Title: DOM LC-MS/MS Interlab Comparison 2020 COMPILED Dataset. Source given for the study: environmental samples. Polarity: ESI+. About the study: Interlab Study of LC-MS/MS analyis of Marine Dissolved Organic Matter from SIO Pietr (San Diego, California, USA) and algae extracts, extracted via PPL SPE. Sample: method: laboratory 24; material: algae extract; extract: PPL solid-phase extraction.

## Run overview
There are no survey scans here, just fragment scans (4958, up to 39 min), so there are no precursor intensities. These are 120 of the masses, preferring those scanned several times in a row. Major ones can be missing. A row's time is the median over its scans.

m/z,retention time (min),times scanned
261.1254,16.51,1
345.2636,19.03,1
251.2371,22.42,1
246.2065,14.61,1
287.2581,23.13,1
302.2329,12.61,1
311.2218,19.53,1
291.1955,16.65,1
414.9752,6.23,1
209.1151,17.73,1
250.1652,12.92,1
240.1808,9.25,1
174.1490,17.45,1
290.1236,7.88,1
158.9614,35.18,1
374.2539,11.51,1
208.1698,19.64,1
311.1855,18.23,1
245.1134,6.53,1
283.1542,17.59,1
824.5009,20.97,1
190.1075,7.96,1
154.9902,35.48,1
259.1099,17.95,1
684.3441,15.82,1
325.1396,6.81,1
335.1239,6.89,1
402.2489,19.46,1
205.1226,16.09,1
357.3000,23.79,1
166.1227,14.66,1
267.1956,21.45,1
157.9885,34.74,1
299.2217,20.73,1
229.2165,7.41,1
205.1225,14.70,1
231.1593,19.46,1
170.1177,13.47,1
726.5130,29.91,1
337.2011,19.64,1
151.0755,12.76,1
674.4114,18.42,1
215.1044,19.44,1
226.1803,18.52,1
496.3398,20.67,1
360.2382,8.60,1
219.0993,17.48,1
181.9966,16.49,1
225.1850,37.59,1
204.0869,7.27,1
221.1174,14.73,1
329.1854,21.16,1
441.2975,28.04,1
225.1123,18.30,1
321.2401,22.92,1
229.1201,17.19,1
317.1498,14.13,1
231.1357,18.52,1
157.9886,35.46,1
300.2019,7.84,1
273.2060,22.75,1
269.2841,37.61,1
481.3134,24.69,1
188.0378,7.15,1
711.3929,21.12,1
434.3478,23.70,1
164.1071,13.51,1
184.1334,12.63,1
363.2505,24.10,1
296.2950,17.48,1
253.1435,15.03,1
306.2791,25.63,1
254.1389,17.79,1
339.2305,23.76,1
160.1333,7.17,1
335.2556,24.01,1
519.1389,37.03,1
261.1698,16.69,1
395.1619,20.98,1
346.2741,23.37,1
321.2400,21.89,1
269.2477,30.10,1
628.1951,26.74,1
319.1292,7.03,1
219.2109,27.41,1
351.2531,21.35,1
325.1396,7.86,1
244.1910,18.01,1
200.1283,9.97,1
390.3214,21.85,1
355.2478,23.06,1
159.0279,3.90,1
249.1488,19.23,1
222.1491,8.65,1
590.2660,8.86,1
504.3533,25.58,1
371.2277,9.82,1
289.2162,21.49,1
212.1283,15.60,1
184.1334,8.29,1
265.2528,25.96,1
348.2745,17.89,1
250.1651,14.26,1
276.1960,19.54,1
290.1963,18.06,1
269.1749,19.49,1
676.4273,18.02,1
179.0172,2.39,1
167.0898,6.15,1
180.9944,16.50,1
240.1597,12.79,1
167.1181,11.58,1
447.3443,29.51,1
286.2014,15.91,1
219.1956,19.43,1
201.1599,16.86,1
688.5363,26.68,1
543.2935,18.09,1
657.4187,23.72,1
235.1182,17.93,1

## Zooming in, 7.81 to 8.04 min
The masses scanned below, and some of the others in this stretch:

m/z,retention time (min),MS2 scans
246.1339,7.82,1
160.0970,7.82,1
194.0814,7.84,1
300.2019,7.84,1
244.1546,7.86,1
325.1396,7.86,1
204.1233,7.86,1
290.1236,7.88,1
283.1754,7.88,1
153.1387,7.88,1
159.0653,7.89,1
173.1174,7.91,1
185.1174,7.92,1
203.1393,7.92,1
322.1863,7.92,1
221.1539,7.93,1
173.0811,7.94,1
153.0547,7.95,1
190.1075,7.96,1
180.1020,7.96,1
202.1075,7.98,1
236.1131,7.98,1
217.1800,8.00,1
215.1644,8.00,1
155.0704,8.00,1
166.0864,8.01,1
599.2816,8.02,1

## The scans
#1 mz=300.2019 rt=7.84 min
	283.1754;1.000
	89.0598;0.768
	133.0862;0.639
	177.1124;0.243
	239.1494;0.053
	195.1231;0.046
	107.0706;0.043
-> [M+NH4]+ of C12H26O7: Hexaethylene glycol, OCCOCCOCCOCCOCCOCCO.
Fragment ions:
  89.0598 C4H9O2+ (piece *CCOCCO)
  107.0706 C4H11O3+ (piece *OCCOCCO)
  133.0862 C6H13O3+ (piece *CCOCCOCCO)
  195.1231 C8H19O5+ (piece *OCCOCCOCCOCCO)
  239.1494 C10H23O6+ (piece *OCCOCCOCCOCCOCCO)
  283.1754 C12H27O7+
Chance of each structure for C12H26O7 [M+NH4]+:
  Hexaethylene glycol, OCCOCCOCCOCCOCCOCCO 94%
  not listed 6%

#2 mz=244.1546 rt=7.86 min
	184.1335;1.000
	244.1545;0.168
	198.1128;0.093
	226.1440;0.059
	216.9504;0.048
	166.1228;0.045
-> The ion is C12H22NO4+.
Fragment ions:
  166.1228 C10H16NO+
  184.1335 C10H18NO2+
  198.1128 C10H16NO3+
  226.1440 C12H20NO3+
  244.1545 C12H22NO4+ (precursor)

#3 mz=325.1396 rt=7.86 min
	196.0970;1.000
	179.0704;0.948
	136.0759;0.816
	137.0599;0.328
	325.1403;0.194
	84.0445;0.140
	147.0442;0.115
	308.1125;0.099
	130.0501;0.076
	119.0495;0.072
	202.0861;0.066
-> Level 3: related to the [M+H]+ ion of Glutamyltyrosine, NC(CCC(O)=NC(Cc1ccc(O)cc1)C(=O)O)C(=O)O, with +CH2 (+14.0157 Da). So [M+H]+ of C15H20N2O6. Most simply one more CH2 (methylated form or homolog), position undetermined.
Fragment ions:
  84.0445 C4H6NO+
  119.0495 C8H7O+
  130.0501 C5H8NO3+
  136.0759 C8H10NO+
  137.0599 C8H9O2+
  147.0442 C9H7O2+
  179.0704 C10H11O3+
  196.0970 C10H14NO3+
  202.0861 C12H12NO2+
  308.1125 C15H18NO6+
  325.1403 C15H21N2O6+ (precursor)

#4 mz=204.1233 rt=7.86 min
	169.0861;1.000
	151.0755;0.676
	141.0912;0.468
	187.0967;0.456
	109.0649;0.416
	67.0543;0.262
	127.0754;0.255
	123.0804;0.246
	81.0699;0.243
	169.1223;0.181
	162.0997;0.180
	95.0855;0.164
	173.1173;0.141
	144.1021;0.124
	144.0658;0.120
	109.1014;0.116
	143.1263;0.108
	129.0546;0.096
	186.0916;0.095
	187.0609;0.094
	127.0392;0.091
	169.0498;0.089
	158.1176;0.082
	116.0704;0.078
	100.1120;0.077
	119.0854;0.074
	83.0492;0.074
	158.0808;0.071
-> The ion is C9H18NO4+.
Fragment ions:
  67.0543 C5H7+
  81.0699 C6H9+
  83.0492 C5H7O+
  95.0855 C7H11+
  109.0649 C7H9O+
  109.1014 C8H13+
  123.0804 C8H11O+
  127.0392 C6H7O3+
  127.0754 C7H11O2+
  129.0546 C6H9O3+
  141.0912 C8H13O2+
  151.0755 C9H11O2+
  158.0808 C7H12NO3+
  158.1176 C8H16NO2+
  169.0861 C9H13O3+
  187.0967 C9H15O4+

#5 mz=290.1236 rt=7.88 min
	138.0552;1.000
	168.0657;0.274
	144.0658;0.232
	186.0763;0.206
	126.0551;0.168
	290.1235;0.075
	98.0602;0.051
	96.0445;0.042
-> The ion is C12H20NO7+.
Fragment ions:
  96.0445 C5H6NO+
  98.0602 C5H8NO+
  126.0551 C6H8NO2+
  138.0552 C7H8NO2+
  144.0658 C6H10NO3+
  168.0657 C8H10NO3+
  186.0763 C8H12NO4+
  290.1235 C12H20NO7+ (precursor)

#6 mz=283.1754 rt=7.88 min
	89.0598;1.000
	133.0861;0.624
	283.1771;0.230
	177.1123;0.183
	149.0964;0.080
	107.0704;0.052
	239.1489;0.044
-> Comes out with scan 1, and together they fit one molecule, C12H26O7, as [M+NH4]+ there and [M+H]+ here. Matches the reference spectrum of Hexaethylene glycol. Formula C12H26O7, ion [M+H]+, structure OCCOCCOCCOCCOCCOCCO.
Fragment ions:
  89.0598 C4H9O2+ (piece *CCOCCO)
  133.0861 C6H13O3+ (piece *CCOCCOCCO)
  177.1123 C8H17O4+ (piece *CCOCCOCCOCCO)
  239.1489 C10H23O6+
  283.1771 C12H27O7+ (precursor)

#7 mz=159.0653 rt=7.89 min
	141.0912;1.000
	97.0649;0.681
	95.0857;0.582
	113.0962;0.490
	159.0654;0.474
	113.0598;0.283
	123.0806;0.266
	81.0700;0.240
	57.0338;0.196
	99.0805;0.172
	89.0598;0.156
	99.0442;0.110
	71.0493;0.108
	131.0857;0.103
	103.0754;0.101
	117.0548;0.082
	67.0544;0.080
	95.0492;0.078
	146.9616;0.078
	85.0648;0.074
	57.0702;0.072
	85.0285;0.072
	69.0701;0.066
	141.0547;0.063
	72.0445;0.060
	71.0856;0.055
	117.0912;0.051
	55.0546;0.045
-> C7H11O4+; most likely C7H10O4 as [M+H]+. No structure assigned.

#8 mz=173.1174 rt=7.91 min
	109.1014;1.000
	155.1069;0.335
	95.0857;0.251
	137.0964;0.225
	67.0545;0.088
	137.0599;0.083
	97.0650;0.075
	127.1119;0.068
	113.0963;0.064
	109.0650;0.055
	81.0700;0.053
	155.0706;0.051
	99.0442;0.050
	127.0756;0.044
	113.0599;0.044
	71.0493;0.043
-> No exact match. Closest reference: gamma-Decalactone, CCCCCCC1CCC(=O)O1 ([M+H]+ 171.1380), shifted by +1.9793 (+O -CH2). So [M+H]+ of C9H16O3. The formula is firmer than the structure.
Fragment ions:
  67.0545 C5H7+
  71.0493 C4H7O+
  81.0700 C6H9+
  95.0857 C7H11+
  97.0650 C6H9O+
  99.0442 C5H7O2+
  109.0650 C7H9O+
  109.1014 C8H13+
  113.0599 C6H9O2+
  113.0963 C7H13O+
  127.0756 C7H11O2+
  137.0964 C9H13O+
  155.1069 C9H15O2+

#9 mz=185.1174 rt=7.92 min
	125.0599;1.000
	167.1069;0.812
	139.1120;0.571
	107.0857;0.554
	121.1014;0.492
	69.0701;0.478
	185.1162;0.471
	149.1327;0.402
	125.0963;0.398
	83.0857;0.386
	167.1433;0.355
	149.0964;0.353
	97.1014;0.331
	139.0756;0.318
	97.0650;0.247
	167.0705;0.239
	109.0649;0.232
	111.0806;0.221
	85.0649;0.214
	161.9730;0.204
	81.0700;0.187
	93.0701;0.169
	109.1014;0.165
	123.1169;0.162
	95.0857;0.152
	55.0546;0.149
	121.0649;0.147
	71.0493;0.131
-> The ion is C10H17O3+.
Fragment ions:
  55.0546 C4H7+
  69.0701 C5H9+
  71.0493 C4H7O+
  81.0700 C6H9+
  83.0857 C6H11+
  85.0649 C5H9O+
  93.0701 C7H9+
  95.0857 C7H11+
  97.0650 C6H9O+
  97.1014 C7H13+
  107.0857 C8H11+
  109.0649 C7H9O+
  109.1014 C8H13+
  111.0806 C7H11O+
  121.0649 C8H9O+
  123.1169 C9H15+
  125.0599 C7H9O2+
  125.0963 C8H13O+
  139.0756 C8H11O2+
  139.1120 C9H15O+
  149.0964 C10H13O+
  167.1069 C10H15O2+
  185.1162 C10H17O3+ (precursor)

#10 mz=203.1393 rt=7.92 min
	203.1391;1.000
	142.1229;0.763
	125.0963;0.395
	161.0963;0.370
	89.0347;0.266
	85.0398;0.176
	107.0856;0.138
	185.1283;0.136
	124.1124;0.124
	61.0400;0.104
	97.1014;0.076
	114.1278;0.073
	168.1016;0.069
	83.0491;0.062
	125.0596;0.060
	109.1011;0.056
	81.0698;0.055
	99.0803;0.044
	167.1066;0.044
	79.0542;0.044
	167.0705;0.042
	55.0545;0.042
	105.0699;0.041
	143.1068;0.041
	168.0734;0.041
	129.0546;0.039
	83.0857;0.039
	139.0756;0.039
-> The ion is C9H19N2O3+.
Fragment ions:
  55.0545 C4H7+
  79.0542 C6H7+
  81.0698 C6H9+
  83.0491 C5H7O+
  83.0857 C6H11+
  85.0398 C3H5N2O+
  89.0347 C2H5N2O2+
  97.1014 C7H13+
  99.0803 C6H11O+
  105.0699 C8H9+
  107.0856 C8H11+
  109.1011 C8H13+
  114.1278 C7H16N+
  124.1124 C8H14N+
  125.0596 C7H9O2+
  125.0963 C8H13O+
  129.0546 C6H9O3+
  139.0756 C8H11O2+
  142.1229 C8H16NO+
  143.1068 C8H15O2+
  168.1016 C9H14NO2+
  185.1283 C9H17N2O2+
  203.1391 C9H19N2O3+ (precursor)

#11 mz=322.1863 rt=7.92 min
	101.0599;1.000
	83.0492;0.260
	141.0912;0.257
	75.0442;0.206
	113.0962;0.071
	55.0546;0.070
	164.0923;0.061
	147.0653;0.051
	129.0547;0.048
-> C14H28NO7+; most likely C14H24O7 as [M+NH4]+. No structure assigned.
Fragment ions:
  55.0546 C4H7+
  75.0442 C3H7O2+
  83.0492 C5H7O+
  101.0599 C5H9O2+
  113.0962 C7H13O+
  129.0547 C6H9O3+
  141.0912 C8H13O2+
  147.0653 C6H11O4+
  164.0923 C6H14NO4+

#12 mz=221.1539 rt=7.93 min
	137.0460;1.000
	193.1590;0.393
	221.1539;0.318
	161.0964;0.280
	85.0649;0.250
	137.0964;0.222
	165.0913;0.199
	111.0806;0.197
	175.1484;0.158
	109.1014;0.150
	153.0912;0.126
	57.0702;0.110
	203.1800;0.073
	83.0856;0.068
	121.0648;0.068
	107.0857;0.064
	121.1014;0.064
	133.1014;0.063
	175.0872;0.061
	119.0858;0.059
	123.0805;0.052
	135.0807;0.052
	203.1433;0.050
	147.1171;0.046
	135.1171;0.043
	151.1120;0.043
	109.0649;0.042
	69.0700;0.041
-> C14H21O2+; most likely C14H20O2 as [M+H]+. No structure assigned.
Fragment ions:
  57.0702 C4H9+
  69.0700 C5H9+
  83.0856 C6H11+
  85.0649 C5H9O+
  107.0857 C8H11+
  109.0649 C7H9O+
  109.1014 C8H13+
  111.0806 C7H11O+
  119.0858 C9H11+
  121.0648 C8H9O+
  123.0805 C8H11O+
  133.1014 C10H13+
  135.0807 C9H11O+
  135.1171 C10H15+
  137.0964 C9H13O+
  147.1171 C11H15+
  151.1120 C10H15O+
  153.0912 C9H13O2+
  161.0964 C11H13O+
  165.0913 C10H13O2+
  175.1484 C13H19+
  193.1590 C13H21O+
  203.1433 C14H19O+
  221.1539 C14H21O2+ (precursor)
Chance of each structure for C14H20O2 [M+H]+:
  2,6-Di-tert-butyl-1,4-benzoquinone, CC(C)(C)C1=CC(=O)C=C(C(C)(C)C)C1=O 15%
  3,5-Di-tert-butyl-o-benzoquinone, CC(C)(C)C1=CC(=O)C(=O)C(C(C)(C)C)=C1 7%
  CC(C)(C)C1=CC(=O)C(C(C)(C)C)=CC1=O 5%
  not listed 73%

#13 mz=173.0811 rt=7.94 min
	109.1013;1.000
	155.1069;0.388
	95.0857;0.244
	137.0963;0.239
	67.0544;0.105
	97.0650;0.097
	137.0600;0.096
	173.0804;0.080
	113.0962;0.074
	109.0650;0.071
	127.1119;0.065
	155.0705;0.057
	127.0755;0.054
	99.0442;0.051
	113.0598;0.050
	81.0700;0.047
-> C8H13O4+; most likely C8H12O4 as [M+H]+. No structure assigned.

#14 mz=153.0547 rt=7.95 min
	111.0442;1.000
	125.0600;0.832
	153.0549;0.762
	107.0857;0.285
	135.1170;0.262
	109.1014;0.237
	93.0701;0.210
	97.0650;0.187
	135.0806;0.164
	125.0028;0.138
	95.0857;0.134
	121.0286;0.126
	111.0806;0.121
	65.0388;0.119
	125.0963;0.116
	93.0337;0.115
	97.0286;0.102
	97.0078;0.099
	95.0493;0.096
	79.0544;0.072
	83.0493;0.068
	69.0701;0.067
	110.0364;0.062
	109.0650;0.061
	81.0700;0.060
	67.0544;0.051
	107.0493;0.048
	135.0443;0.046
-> C8H9O3+; most likely C8H8O3 as [M+H]+. No structure assigned.
Fragment ions:
  65.0388 C5H5+
  67.0544 C5H7+
  69.0701 C5H9+
  79.0544 C6H7+
  81.0700 C6H9+
  83.0493 C5H7O+
  93.0337 C6H5O+
  95.0493 C6H7O+
  97.0286 C5H5O2+
  97.0650 C6H9O+
  107.0493 C7H7O+
  109.0650 C7H9O+
  111.0442 C6H7O2+
  121.0286 C7H5O2+
  125.0600 C7H9O2+
  135.0443 C8H7O2+
  153.0549 C8H9O3+ (precursor)

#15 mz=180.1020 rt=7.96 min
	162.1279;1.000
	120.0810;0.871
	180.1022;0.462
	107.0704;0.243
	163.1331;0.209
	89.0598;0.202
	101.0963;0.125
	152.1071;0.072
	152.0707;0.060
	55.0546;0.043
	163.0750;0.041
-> The ion is C10H14NO2+. This scan alone may not settle the call.

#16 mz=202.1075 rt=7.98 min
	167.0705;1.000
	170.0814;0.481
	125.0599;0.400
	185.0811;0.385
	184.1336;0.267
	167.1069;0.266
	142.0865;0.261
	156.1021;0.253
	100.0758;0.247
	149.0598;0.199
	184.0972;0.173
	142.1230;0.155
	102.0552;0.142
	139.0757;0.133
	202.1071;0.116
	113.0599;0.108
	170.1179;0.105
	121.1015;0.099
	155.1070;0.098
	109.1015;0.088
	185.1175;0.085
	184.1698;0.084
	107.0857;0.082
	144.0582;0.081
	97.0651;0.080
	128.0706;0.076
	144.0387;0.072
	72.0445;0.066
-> The ion is C9H16NO4+.
Fragment ions:
  72.0445 C3H6NO+
  97.0651 C6H9O+
  100.0758 C5H10NO+
  102.0552 C4H8NO2+
  107.0857 C8H11+
  109.1015 C8H13+
  113.0599 C6H9O2+
  125.0599 C7H9O2+
  128.0706 C6H10NO2+
  139.0757 C8H11O2+
  142.0865 C7H12NO2+
  149.0598 C9H9O2+
  156.1021 C8H14NO2+
  167.0705 C9H11O3+
  170.0814 C8H12NO3+
  184.0972 C9H14NO3+
  185.0811 C9H13O4+
  202.1071 C9H16NO4+ (precursor)

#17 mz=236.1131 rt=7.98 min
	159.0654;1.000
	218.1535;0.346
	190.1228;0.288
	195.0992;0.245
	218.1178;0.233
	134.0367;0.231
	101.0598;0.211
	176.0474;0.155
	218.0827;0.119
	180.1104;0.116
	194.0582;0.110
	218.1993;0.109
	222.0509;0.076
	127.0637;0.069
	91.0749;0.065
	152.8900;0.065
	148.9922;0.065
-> Best ion formula, uncertain: C9H18NO6+.

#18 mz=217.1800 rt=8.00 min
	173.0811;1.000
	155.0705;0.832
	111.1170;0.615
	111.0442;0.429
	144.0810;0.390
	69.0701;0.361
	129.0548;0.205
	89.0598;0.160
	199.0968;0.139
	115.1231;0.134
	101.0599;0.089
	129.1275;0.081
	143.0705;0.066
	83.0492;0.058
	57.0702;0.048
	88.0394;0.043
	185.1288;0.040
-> C12H25O3+; most likely C12H24O3 as [M+H]+. No structure assigned.

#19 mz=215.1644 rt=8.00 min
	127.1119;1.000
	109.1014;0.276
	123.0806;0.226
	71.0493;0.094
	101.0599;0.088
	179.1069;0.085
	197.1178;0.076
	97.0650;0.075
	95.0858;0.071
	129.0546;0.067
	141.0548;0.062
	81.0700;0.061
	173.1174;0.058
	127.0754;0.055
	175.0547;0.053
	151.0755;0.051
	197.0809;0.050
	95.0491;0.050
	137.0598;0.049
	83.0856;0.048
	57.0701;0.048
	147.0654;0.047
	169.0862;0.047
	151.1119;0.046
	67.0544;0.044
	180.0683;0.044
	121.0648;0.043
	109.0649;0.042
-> C12H23O3+; most likely C12H22O3 as [M+H]+. No structure assigned.
Fragment ions:
  57.0701 C4H9+
  67.0544 C5H7+
  71.0493 C4H7O+
  81.0700 C6H9+
  83.0856 C6H11+
  95.0491 C6H7O+
  95.0858 C7H11+
  97.0650 C6H9O+
  101.0599 C5H9O2+
  109.0649 C7H9O+
  109.1014 C8H13+
  127.0754 C7H11O2+
  127.1119 C8H15O+
  129.0546 C6H9O3+
  151.1119 C10H15O+
  173.1174 C9H17O3+

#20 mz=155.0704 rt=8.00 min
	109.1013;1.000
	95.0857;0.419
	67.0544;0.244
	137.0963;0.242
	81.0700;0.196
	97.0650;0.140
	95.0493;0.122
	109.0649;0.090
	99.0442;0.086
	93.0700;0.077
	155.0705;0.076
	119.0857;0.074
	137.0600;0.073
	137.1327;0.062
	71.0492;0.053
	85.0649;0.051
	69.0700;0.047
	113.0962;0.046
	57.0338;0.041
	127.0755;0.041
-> The ion is C8H11O3+.

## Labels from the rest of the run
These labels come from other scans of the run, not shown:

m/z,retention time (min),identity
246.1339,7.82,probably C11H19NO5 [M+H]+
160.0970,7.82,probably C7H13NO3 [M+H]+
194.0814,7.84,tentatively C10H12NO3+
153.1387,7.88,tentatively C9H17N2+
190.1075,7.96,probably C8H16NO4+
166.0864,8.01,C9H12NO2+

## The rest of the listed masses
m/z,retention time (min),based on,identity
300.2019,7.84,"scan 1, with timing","probably [M+NH4]+ of the molecule that gives 283.1754 (putatively Hexaethylene glycol), usually a lab contaminant"
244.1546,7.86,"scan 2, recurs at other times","C12H22NO4+ (perhaps background, or a peak's tail)"
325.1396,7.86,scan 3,probably C15H20N2O6 [M+H]+
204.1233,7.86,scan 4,C9H18NO4+
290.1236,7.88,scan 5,C12H20NO7+
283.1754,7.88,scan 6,"putatively Hexaethylene glycol, C12H26O7 [M+H]+, usually a lab contaminant"
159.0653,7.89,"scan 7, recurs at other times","probably C7H10O4 [M+H]+ (perhaps background, or a peak's tail)"
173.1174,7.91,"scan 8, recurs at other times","probably C9H16O3 [M+H]+ (perhaps background, or a peak's tail)"
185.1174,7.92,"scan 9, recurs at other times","C10H17O3+ (perhaps background, or a peak's tail)"
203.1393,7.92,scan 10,C9H19N2O3+
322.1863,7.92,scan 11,probably C14H24O7 [M+NH4]+
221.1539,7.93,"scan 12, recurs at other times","probably C14H20O2 [M+H]+ (perhaps background, or a peak's tail)"
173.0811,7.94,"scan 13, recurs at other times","probably C8H12O4 [M+H]+ (perhaps background, or a peak's tail)"
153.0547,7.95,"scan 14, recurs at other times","probably C8H8O3 [M+H]+ (perhaps background, or a peak's tail)"
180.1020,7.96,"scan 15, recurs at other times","probably C10H14NO2+ (perhaps background, or a peak's tail)"
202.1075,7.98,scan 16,C9H16NO4+
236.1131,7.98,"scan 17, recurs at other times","tentatively C9H18NO6+ (perhaps background, or a peak's tail)"
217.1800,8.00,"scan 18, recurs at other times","probably C12H24O3 [M+H]+ (perhaps background, or a peak's tail)"
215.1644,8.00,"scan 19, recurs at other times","probably C12H22O3 [M+H]+ (perhaps background, or a peak's tail)"
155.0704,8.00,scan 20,probably C8H11O3+
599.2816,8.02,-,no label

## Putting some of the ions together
- At 7.88 min, 2 masses probably come from one molecule, putatively Hexaethylene glycol (C12H26O7), usually a lab contaminant: 283.1754 [M+H]+ and 300.2019 [M+NH4]+.